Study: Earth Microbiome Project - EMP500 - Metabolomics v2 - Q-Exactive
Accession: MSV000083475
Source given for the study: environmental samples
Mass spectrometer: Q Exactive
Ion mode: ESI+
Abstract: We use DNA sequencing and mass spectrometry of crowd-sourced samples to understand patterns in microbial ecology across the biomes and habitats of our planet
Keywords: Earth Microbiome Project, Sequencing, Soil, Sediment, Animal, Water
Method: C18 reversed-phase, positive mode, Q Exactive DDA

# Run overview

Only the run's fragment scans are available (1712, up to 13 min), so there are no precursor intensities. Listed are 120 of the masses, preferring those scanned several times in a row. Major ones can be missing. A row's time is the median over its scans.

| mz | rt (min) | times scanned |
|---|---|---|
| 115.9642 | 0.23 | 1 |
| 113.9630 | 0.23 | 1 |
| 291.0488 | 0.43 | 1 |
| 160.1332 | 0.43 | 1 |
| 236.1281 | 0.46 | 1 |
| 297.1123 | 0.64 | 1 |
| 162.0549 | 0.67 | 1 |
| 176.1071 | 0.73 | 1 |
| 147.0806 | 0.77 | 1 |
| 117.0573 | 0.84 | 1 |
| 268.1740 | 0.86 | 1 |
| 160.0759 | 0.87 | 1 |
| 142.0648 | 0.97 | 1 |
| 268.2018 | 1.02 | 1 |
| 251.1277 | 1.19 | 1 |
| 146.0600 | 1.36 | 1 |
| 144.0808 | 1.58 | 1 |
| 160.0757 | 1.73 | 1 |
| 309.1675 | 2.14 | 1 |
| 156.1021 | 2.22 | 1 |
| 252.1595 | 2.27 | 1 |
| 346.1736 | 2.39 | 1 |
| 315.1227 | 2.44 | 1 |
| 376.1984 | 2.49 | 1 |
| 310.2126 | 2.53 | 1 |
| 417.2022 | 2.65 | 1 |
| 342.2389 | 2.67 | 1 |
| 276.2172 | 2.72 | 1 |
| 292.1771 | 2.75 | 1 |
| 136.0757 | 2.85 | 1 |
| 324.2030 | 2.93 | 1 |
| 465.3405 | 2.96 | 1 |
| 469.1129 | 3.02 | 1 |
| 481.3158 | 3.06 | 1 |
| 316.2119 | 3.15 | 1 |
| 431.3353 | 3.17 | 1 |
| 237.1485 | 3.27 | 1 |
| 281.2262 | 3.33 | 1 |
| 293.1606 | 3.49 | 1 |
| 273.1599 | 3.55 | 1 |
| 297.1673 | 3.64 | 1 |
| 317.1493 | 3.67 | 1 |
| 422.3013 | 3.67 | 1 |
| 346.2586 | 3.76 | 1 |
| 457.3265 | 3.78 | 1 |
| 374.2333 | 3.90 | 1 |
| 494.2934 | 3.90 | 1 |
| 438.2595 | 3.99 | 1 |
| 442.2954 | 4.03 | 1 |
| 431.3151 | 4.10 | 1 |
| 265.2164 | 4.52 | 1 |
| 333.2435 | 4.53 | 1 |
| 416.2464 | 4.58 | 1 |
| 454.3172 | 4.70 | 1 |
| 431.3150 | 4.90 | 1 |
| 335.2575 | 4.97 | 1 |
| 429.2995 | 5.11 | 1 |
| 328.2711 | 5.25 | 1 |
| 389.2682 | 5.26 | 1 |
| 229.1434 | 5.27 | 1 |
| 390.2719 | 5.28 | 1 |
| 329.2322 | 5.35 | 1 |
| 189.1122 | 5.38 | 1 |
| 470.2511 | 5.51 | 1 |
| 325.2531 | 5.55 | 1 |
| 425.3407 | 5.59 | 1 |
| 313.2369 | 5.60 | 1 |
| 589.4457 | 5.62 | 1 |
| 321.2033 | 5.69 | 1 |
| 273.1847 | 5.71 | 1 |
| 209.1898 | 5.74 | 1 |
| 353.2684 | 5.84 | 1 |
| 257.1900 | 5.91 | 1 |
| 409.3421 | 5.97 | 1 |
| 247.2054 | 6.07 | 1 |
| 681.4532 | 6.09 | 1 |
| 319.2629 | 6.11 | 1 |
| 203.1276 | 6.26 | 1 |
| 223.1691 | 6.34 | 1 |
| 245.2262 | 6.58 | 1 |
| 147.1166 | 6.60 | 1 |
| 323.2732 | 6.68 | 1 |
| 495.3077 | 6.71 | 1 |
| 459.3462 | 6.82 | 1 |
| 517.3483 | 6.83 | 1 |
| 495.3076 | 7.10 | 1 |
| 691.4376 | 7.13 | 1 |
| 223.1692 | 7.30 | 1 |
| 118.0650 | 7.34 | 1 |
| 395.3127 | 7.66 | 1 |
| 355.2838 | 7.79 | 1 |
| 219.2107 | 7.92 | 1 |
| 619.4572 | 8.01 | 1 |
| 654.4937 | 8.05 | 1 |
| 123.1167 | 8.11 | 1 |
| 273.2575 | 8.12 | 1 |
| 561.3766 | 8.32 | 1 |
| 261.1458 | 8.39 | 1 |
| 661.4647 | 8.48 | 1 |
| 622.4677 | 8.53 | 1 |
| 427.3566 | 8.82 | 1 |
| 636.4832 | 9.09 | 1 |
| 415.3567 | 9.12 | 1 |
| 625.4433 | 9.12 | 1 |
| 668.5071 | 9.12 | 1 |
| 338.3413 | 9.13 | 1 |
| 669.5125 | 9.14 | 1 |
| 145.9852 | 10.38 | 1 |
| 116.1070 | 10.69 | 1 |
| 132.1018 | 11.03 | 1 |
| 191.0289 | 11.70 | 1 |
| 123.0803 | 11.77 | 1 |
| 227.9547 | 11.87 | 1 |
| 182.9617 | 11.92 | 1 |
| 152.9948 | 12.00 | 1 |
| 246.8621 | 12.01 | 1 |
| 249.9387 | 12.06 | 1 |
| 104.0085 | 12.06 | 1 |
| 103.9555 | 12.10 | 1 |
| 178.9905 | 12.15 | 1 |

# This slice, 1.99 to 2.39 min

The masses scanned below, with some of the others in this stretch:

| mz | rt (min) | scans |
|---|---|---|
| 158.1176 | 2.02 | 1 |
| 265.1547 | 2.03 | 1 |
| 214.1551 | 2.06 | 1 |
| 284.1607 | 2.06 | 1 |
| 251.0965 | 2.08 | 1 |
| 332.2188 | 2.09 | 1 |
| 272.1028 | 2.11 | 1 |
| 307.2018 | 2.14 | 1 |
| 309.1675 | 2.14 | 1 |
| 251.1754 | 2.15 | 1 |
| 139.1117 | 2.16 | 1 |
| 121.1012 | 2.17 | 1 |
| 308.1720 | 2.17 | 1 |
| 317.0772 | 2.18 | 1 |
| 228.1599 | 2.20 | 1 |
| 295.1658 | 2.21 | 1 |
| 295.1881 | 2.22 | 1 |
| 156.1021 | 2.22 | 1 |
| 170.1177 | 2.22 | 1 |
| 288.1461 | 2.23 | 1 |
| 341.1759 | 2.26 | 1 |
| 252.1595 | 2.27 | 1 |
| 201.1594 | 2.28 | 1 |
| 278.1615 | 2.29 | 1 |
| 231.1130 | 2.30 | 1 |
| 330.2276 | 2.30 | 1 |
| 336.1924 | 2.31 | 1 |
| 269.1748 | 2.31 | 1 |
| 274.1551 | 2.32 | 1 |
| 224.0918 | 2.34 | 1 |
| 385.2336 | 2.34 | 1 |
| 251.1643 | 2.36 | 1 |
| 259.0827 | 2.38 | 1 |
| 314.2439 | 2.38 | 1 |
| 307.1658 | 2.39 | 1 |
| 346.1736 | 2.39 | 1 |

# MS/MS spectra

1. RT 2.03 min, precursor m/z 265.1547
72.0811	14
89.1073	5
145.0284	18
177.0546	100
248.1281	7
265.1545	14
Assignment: Neutral formula C14H20N2O3 ([M+H]+); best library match Feruloylputrescine, SMILES COc1cc(C=CC(=O)NCCCCN)ccc1O. Belongs to Phenylpropanoids and polyketides > Cinnamic acids and derivatives.
Peaks:
- 265.1545 = precursor
- 248.1281 = C14H18NO3+ (loss of NH3)
- 177.0546 = C10H9O3+ feruloyl acylium
- 145.0284 = C9H5O2+
- 89.1073 = C4H13N2+ from *NCCCCN
- 72.0811 = C4H10N+ from *CCCCN

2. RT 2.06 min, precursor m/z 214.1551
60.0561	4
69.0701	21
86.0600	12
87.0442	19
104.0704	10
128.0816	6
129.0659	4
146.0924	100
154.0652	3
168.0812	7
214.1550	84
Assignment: Likely formula C10H19N3O2 ([M+H]+, ion C10H20N3O2+).
Candidates for C10H19N3O2 [M+H]+, with the chance of each:
- CC(C)=CCNC(N)=NCCCC(=O)O, p=0.21
- N-(3-carboxypropyl)-N-(3-methyl-2-butenyl) guanidine, CC(C)=CCN(CCCC(=O)O)C(=N)N, p=0.10
- CC(C)=CCOC(=O)CCCN=C(N)N (in silico), p=0.06
- none of these, p=0.63
Peaks:
- 214.1550 = precursor
- 146.0924 = C5H12N3O2+ (loss of C5H8)
- 128.0816 = C5H10N3O+ (loss of C5H10O)
- 104.0704 = C4H10NO2+
- 87.0442 = C4H7O2+
- 86.0600 = C4H8NO+
- 69.0701 = C5H9+

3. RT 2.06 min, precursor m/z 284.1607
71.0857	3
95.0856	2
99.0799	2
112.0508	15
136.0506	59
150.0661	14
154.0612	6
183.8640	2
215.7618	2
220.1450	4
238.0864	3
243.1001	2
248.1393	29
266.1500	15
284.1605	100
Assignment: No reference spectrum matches. Formula candidates: C13H22N3O4+ 0.82. If right, neutral C13H21N3O4, [M+H]+. Under C13H22N3O4+: assigned ions: 266.1500 C13H20N3O3+, 248.1393 C13H18N3O2+, 220.1450 C12H18N3O+, 154.0612 C6H8N3O2+, 150.0661 C7H8N3O+, 136.0506 C6H6N3O+, 112.0508 C4H6N3O+, 95.0856 C7H11+, 71.0857 C5H11+. Mass differences fit H2O to 266.1500, 2 H2O to 248.1393.

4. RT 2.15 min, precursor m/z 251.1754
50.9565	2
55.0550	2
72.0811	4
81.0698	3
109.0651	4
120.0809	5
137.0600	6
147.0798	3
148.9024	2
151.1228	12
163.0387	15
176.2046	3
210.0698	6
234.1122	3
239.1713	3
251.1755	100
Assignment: Ion formula C14H23N2O2+; adduct and structure open. This ion alone may not settle the call.
Peaks:
- 251.1755 = precursor
- 151.1228 = C9H15N2+
- 147.0798 = C10H11O+
- 137.0600 = C8H9O2+
- 120.0809 = C8H10N+
- 109.0651 = C7H9O+
- 81.0698 = C6H9+
- 72.0811 = C4H10N+
- 55.0550 = C4H7+

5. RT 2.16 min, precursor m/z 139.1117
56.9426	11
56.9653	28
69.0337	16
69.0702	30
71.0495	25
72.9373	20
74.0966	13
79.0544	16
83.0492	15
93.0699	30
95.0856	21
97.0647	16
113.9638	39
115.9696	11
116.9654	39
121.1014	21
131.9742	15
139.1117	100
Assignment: Ion formula C9H15O+; adduct and structure open.
Candidates, with the chance of each:
- Trans,cis-2,6-Nonadienal, CCC=CCCC=CC=O as [M+H]+, p=0.10
- 4-Hydroxynonenal, CCCCCC(O)C=CC=O as [M+H-H2O]+, p=0.05
- 2-prop-2-enylcyclohexan-1-one, C=CCC1CCCCC1=O as [M+H]+, p=0.03
- none of these, p=0.82
Peaks:
- 139.1117 = precursor
- 97.0647 = C6H9O+ (loss of C3H6)
- 95.0856 = C7H11+ (loss of C2H4O)
- 93.0699 = C7H9+ (loss of C2H6O)
- 83.0492 = C5H7O+ (loss of C4H8)
- 79.0544 = C6H7+ (loss of C3H8O)
- 71.0495 = C4H7O+ (loss of C5H8)
- 69.0702 = C5H9+ (loss of C4H6O)
- 69.0337 = C4H5O+ (loss of C5H10)

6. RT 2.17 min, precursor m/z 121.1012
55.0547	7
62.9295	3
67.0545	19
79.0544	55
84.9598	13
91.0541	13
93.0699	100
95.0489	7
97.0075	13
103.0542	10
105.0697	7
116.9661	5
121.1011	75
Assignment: Ion formula C9H13+; adduct and structure open.
Peaks:
- 105.0697 = C8H9+ (loss of CH4)
- 93.0699 = C7H9+ (loss of C2H4)
- 91.0541 = C7H7+ (loss of C2H6)
- 79.0544 = C6H7+ (loss of C3H6)
- 67.0545 = C5H7+ (loss of C4H6)
- 55.0547 = C4H7+ (loss of C5H6)

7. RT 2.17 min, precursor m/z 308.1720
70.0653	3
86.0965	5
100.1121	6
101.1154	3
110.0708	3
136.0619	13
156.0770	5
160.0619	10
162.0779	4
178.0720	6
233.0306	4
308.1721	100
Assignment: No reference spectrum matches. Formula candidates: C14H22N5O3+ 0.16. Fragments with one fitting formula: 160.0619 C7H6N5+, 156.0770 C6H10N3O2+, 136.0619 C5H6N5+, 110.0708 C5H8N3+, 100.1121 C6H14N+, 86.0965 C5H12N+, 70.0653 C4H8N+.

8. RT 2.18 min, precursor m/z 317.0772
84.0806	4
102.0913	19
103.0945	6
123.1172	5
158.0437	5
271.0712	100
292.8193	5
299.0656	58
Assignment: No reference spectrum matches. Formula candidates: C15H13N2O6+ 0.84. If right, neutral C15H12N2O6, [M+H]+. Under C15H13N2O6+: fragment formulas: 299.0656 C15H11N2O5+, 271.0712 C14H11N2O4+, 158.0437 C6H8NO4+. Mass differences fit H2O to 299.0656, CH2O2 to 271.0712.

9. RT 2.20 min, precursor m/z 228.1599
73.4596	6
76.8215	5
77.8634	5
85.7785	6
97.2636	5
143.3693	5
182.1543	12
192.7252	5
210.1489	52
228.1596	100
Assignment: Ion formula C12H22NO3+; adduct and structure open. This scan alone may not settle the call.
Peaks:
- 228.1596 = precursor
- 210.1489 = C12H20NO2+ (loss of H2O)
- 182.1543 = C11H20NO+ (loss of CH2O2)

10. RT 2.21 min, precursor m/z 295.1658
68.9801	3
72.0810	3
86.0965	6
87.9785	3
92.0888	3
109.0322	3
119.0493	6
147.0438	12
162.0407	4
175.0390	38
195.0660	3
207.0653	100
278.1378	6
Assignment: Tentatively Sinapoylputrescine, COc1cc(C=CC(=O)NCCCCN)cc(OC)c1O (C15H22N2O4, [M+H]+).
Candidates for C15H22N2O4 [M+H]+, with the chance of each:
- Sinapoylputrescine, COc1cc(C=CC(=O)NCCCCN)cc(OC)c1O, p=0.70
- none of these, p=0.30
Peaks:
- 278.1378 = C15H20NO4+ (loss of NH3)
- 207.0653 = C11H11O4+ (loss of C4H12N2)
- 147.0438 = C9H7O2+
- 119.0493 = C8H7O+
- 86.0965 = C5H12N+

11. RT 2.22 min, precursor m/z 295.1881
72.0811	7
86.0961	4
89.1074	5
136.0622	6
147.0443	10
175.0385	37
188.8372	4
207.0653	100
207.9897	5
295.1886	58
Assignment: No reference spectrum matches. No confident formula. Fragments with one fitting formula: 136.0622 C5H6N5+, 72.0811 C4H10N+.

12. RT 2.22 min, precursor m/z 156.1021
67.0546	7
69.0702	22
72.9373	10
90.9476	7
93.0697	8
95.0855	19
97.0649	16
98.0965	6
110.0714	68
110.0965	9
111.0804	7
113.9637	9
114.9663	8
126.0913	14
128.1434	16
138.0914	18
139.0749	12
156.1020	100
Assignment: Likely formula C8H13NO2 ([M+H]+, ion C8H14NO2+).
Peaks:
- 156.1020 = precursor
- 139.0749 = C8H11O2+ (loss of NH3)
- 138.0914 = C8H12NO+ (loss of H2O)
- 126.0913 = C7H12NO+ (loss of CH2O)
- 111.0804 = C7H11O+ (loss of CH3NO)
- 110.0965 = C7H12N+ (loss of CH2O2)
- 98.0965 = C6H12N+ (loss of C2H2O2)
- 97.0649 = C6H9O+ (loss of C2H5NO)
- 95.0855 = C7H11+ (loss of CH3NO2)
- 93.0697 = C7H9+ (loss of CH5NO2)
- 69.0702 = C5H9+ (loss of C3H5NO2)
- 67.0546 = C5H7+ (loss of C3H7NO2)

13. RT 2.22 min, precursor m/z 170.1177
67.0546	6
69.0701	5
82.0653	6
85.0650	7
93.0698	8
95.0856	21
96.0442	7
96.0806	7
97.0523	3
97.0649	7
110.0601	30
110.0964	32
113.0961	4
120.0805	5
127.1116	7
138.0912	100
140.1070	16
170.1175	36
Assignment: Ion formula C9H16NO2+; adduct and structure open.
Peaks:
- 170.1175 = precursor
- 140.1070 = C8H14NO+ (loss of CH2O)
- 138.0912 = C8H12NO+ (loss of CH4O)
- 127.1116 = C8H15O+ (loss of HNCO)
- 120.0805 = C8H10N+
- 110.0964 = C7H12N+ (loss of C2H4O2)
- 110.0601 = C6H8NO+ (loss of C3H8O)
- 97.0649 = C6H9O+ (loss of C3H7NO)
- 96.0806 = C6H10N+ (loss of C3H6O2)
- 96.0442 = C5H6NO+ (loss of C4H10O)
- 95.0856 = C7H11+ (loss of C2H5NO2)
- 93.0698 = C7H9+ (loss of C2H7NO2)
- 85.0650 = C5H9O+ (loss of C4H7NO)
- 82.0653 = C5H8N+ (loss of C4H8O2)
- 69.0701 = C5H9+
- 67.0546 = C5H7+

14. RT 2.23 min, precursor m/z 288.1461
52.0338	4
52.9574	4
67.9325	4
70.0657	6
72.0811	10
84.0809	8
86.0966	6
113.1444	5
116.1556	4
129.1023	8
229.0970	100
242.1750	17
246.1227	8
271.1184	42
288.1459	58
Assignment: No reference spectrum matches. Formula candidates: C14H18N5O2+ 0.70. If right, neutral C14H17N5O2, [M+H]+. Under C14H18N5O2+: assigned ions: 271.1184 C14H15N4O2+, 246.1227 C13H16N3O2+, 229.0970 C13H13N2O2+, 129.1023 C6H13N2O+, 86.0966 C5H12N+, 84.0809 C5H10N+, 72.0811 C4H10N+, 70.0657 C4H8N+. Mass differences fit NH3 to 271.1184.

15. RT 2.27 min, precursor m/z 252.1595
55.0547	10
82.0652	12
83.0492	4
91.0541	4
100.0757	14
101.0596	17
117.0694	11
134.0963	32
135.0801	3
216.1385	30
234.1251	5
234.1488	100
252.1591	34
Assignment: Likely formula C14H21NO3 ([M+H]+, ion C14H22NO3+).
Candidates for C14H21NO3 [M+H]+, with the chance of each:
- CC(NCCCCC(=O)O)C(O)c1ccccc1 (in silico), p=0.20
- none of these, p=0.80
Peaks:
- 252.1591 = precursor
- 234.1488 = C14H20NO2+ (loss of H2O)
- 216.1385 = C14H18NO+ (loss of 2 H2O)
- 134.0963 = C9H12N+
- 117.0694 = C9H9+
- 101.0596 = C5H9O2+
- 100.0757 = C5H10NO+
- 91.0541 = C7H7+
- 82.0652 = C5H8N+
- 55.0547 = C4H7+

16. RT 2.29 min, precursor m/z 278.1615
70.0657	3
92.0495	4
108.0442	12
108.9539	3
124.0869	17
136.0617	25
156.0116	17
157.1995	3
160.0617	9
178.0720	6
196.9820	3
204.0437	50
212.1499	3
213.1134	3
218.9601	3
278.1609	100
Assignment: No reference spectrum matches. No confident formula. Fragments with one fitting formula: 160.0617 C7H6N5+, 136.0617 C5H6N5+, 124.0869 C6H10N3+, 92.0495 C6H6N+.

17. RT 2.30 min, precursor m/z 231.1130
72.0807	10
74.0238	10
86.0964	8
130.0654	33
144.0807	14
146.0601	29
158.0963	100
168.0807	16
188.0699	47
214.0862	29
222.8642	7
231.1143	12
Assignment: Level 2: Tetrahydroharman-3-carboxylic acid | C13H14N2O2 | [M+H]+ | CC1NC(C(=O)O)Cc2c1[nH]c1ccccc21. Belongs to Harmala alkaloids.
Peaks:
- 231.1143 = precursor
- 214.0862 = C13H12NO2+ (loss of NH3)
- 188.0699 = C11H10NO2+ (loss of C2H5N)
- 168.0807 = C12H10N+ (loss of CH5NO2)
- 158.0963 = C11H12N+ (loss of C2H3NO2)
- 146.0601 = C9H8NO+ (loss of C4H7NO)
- 144.0807 = C10H10N+ (loss of C3H5NO2)
- 130.0654 = C9H8N+ indolylmethyl (quinolinium)
- 74.0238 = C2H4NO2+

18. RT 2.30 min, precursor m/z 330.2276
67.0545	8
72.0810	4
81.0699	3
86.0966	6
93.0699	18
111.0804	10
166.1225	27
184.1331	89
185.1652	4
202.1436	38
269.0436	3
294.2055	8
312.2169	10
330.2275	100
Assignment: Tentative composition C17H32NO5+.
Peaks:
- 330.2275 = precursor
- 312.2169 = C17H30NO4+ (loss of H2O)
- 294.2055 = C17H28NO3+ (loss of 2 H2O)
- 202.1436 = C10H20NO3+
- 184.1331 = C10H18NO2+
- 166.1225 = C10H16NO+
- 111.0804 = C7H11O+
- 93.0699 = C7H9+
- 86.0966 = C5H12N+
- 72.0810 = C4H10N+
- 67.0545 = C5H7+

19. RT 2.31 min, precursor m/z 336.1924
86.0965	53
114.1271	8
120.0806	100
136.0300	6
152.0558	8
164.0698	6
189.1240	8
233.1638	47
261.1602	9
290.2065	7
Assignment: Tentatively Phe-Leu-Gly, CC(C)CC(NC(=O)C(N)Cc1ccccc1)C(=O)NCC(=O)O or a related isomer (C17H25N3O4, [M+H]+).
Candidates for C17H25N3O4 [M+H]+, with the chance of each:
- Phe-Leu-Gly, CC(C)CC(NC(=O)C(N)Cc1ccccc1)C(=O)NCC(=O)O, p=0.13
- Phe-Ile-Gly, CCC(C)C(NC(=O)C(N)Cc1ccccc1)C(=O)NCC(=O)O, p=0.08
- none of these, p=0.79
Peaks:
- 261.1602 = C15H21N2O2+ (loss of C2H5NO2)
- 233.1638 = C14H21N2O+
- 189.1240 = C8H17N2O3+
- 164.0698 = C9H10NO2+
- 120.0806 = C8H10N+
- 114.1271 = C7H16N+
- 86.0965 = C5H12N+

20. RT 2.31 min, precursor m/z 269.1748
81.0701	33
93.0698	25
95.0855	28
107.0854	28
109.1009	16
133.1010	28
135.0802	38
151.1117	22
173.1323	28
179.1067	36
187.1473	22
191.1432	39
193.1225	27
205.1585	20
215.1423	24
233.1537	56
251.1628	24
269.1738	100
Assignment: Likely formula C15H24O4 ([M+H]+, ion C15H25O4+).
Candidates for C15H24O4 [M+H]+, with the chance of each:
- Deoxydihydro-artemisinin, CC1CCC2C(C)C(O)OC3OC4(C)CCC1C32O4, p=0.10
- CC1CCC2C(C)COC3OC4(C)CCC1C32OO4, p=0.03
- none of these, p=0.87
Peaks:
- 269.1738 = precursor
- 233.1537 = C15H21O2+ (loss of 2 H2O)
- 215.1423 = C15H19O+ (loss of 3 H2O)
- 205.1585 = C14H21O+ (loss of CH2O2 + H2O)
- 193.1225 = C12H17O2+ (loss of C3H8O2)
- 191.1432 = C13H19O+ (loss of C2H6O3)
- 187.1473 = C14H19+
- 179.1067 = C11H15O2+ (loss of C4H10O2)
- 173.1323 = C13H17+
- 151.1117 = C10H15O+
- 135.0802 = C9H11O+
- 109.1009 = C8H13+
- 107.0854 = C8H11+
- 95.0855 = C7H11+
- 93.0698 = C7H9+
- 81.0701 = C6H9+

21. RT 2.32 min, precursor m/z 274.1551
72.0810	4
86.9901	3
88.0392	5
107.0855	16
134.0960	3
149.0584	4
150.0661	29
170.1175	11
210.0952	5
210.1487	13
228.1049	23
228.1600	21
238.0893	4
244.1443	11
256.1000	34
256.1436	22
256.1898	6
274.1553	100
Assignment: Likely formula C15H19N3O2 ([M+H]+, ion C15H20N3O2+).

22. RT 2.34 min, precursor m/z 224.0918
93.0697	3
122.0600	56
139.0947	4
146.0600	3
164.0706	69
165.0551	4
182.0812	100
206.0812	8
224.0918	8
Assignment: Likely formula C11H13NO4 ([M+H]+, ion C11H14NO4+). Class: Phenylpropanoic acids.
Candidates for C11H13NO4 [M+H]+, with the chance of each:
- 3-(3-acetamido-4-hydroxyphenyl)propanoic acid, CC(=O)Nc1cc(CCC(=O)O)ccc1O, p=0.26
- none of these, p=0.74
Peaks:
- 224.0918 = precursor
- 206.0812 = C11H12NO3+ (loss of H2O)
- 182.0812 = C9H12NO3+ (loss of C2H2O)
- 164.0706 = C9H10NO2+ (loss of C2H4O2)
- 122.0600 = C7H8NO+

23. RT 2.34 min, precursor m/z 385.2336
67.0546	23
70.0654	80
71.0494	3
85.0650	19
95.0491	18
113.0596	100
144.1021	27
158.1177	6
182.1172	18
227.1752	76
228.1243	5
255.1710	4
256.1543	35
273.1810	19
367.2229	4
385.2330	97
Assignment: Likely formula C19H32N2O6 ([M+H]+, ion C19H33N2O6+). Class: Carboxylic acids and derivatives.
Peaks:
- 385.2330 = precursor
- 273.1810 = C13H25N2O4+
- 256.1543 = C13H22NO4+
- 255.1710 = C13H23N2O3+
- 227.1752 = C12H23N2O2+
- 182.1172 = C10H16NO2+
- 158.1177 = C8H16NO2+
- 144.1021 = C7H14NO2+
- 113.0596 = C6H9O2+
- 95.0491 = C6H7O+
- 85.0650 = C5H9O+
- 70.0654 = C4H8N+
- 67.0546 = C5H7+

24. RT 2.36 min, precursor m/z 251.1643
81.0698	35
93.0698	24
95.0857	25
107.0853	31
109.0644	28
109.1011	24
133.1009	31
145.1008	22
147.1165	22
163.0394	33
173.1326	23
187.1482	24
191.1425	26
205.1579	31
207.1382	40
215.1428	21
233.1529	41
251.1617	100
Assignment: Comes out with scan 20, and together they fit one molecule, C15H24O4, as [M+H]+ there and [M+H-H2O]+ here. Going by this scan only: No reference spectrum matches. No confident formula. Mass differences fit H2O to 233.1529, CH2O2 to 205.1579, C2H4O2 to 191.1425, CH2O2 + H2O to 187.1482. Fragments with one fitting formula: 173.1326 C13H17+, 145.1008 C11H13+, 109.1011 C8H13+, 109.0644 C7H9O+, 107.0853 C8H11+, 95.0857 C7H11+, 93.0698 C7H9+, 81.0698 C6H9+.

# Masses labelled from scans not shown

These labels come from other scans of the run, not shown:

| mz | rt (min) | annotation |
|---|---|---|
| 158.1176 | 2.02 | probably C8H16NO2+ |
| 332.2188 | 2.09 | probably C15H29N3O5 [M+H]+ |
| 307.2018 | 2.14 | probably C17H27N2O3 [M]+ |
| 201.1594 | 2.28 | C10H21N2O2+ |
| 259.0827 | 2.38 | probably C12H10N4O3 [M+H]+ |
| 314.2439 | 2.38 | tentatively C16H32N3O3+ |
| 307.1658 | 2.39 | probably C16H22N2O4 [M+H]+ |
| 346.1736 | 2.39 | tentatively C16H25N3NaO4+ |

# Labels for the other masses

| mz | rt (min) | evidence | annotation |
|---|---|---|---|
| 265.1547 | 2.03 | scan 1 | putatively Feruloylputrescine, C14H20N2O3 [M+H]+ |
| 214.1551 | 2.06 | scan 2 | probably C10H19N3O2 [M+H]+ |
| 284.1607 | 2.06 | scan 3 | unassigned |
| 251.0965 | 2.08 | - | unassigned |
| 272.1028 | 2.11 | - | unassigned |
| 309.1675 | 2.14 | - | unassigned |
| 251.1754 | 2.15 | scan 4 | probably C14H23N2O2+ |
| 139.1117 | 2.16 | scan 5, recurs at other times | C9H15O+ (perhaps background, or a peak's tail) |
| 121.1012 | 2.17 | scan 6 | C9H13+ |
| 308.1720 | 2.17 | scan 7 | unassigned |
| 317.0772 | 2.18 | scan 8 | unassigned |
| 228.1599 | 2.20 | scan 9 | probably C12H22NO3+ |
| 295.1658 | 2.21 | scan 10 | tentatively Sinapoylputrescine, C15H22N2O4 [M+H]+ |
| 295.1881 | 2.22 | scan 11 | unassigned |
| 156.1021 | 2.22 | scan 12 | probably C8H13NO2 [M+H]+ |
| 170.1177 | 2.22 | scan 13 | C9H16NO2+ |
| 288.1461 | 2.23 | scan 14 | unassigned |
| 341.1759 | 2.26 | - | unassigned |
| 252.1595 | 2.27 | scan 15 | probably C14H21NO3 [M+H]+ |
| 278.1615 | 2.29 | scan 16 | unassigned |
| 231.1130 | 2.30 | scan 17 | putatively Tetrahydroharman-3-carboxylic acid, C13H14N2O2 [M+H]+ |
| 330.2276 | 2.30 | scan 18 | tentatively C17H32NO5+ |
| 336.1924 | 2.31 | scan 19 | tentatively Phe-Leu-Gly or an isomer, C17H25N3O4 [M+H]+ |
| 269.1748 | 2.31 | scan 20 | probably C15H24O4 [M+H]+ |
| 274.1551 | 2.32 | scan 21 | probably C15H19N3O2 [M+H]+ |
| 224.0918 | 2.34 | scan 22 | probably C11H13NO4 [M+H]+ |
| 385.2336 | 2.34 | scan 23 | probably C19H32N2O6 [M+H]+ |
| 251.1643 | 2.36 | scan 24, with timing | probably [M+H-H2O]+ of the molecule that gives 269.1748 (C15H24O4) |

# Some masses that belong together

- At 2.31 min, 2 masses probably come from one molecule, C15H24O4: 269.1748 [M+H]+ and 251.1643 [M+H-H2O]+.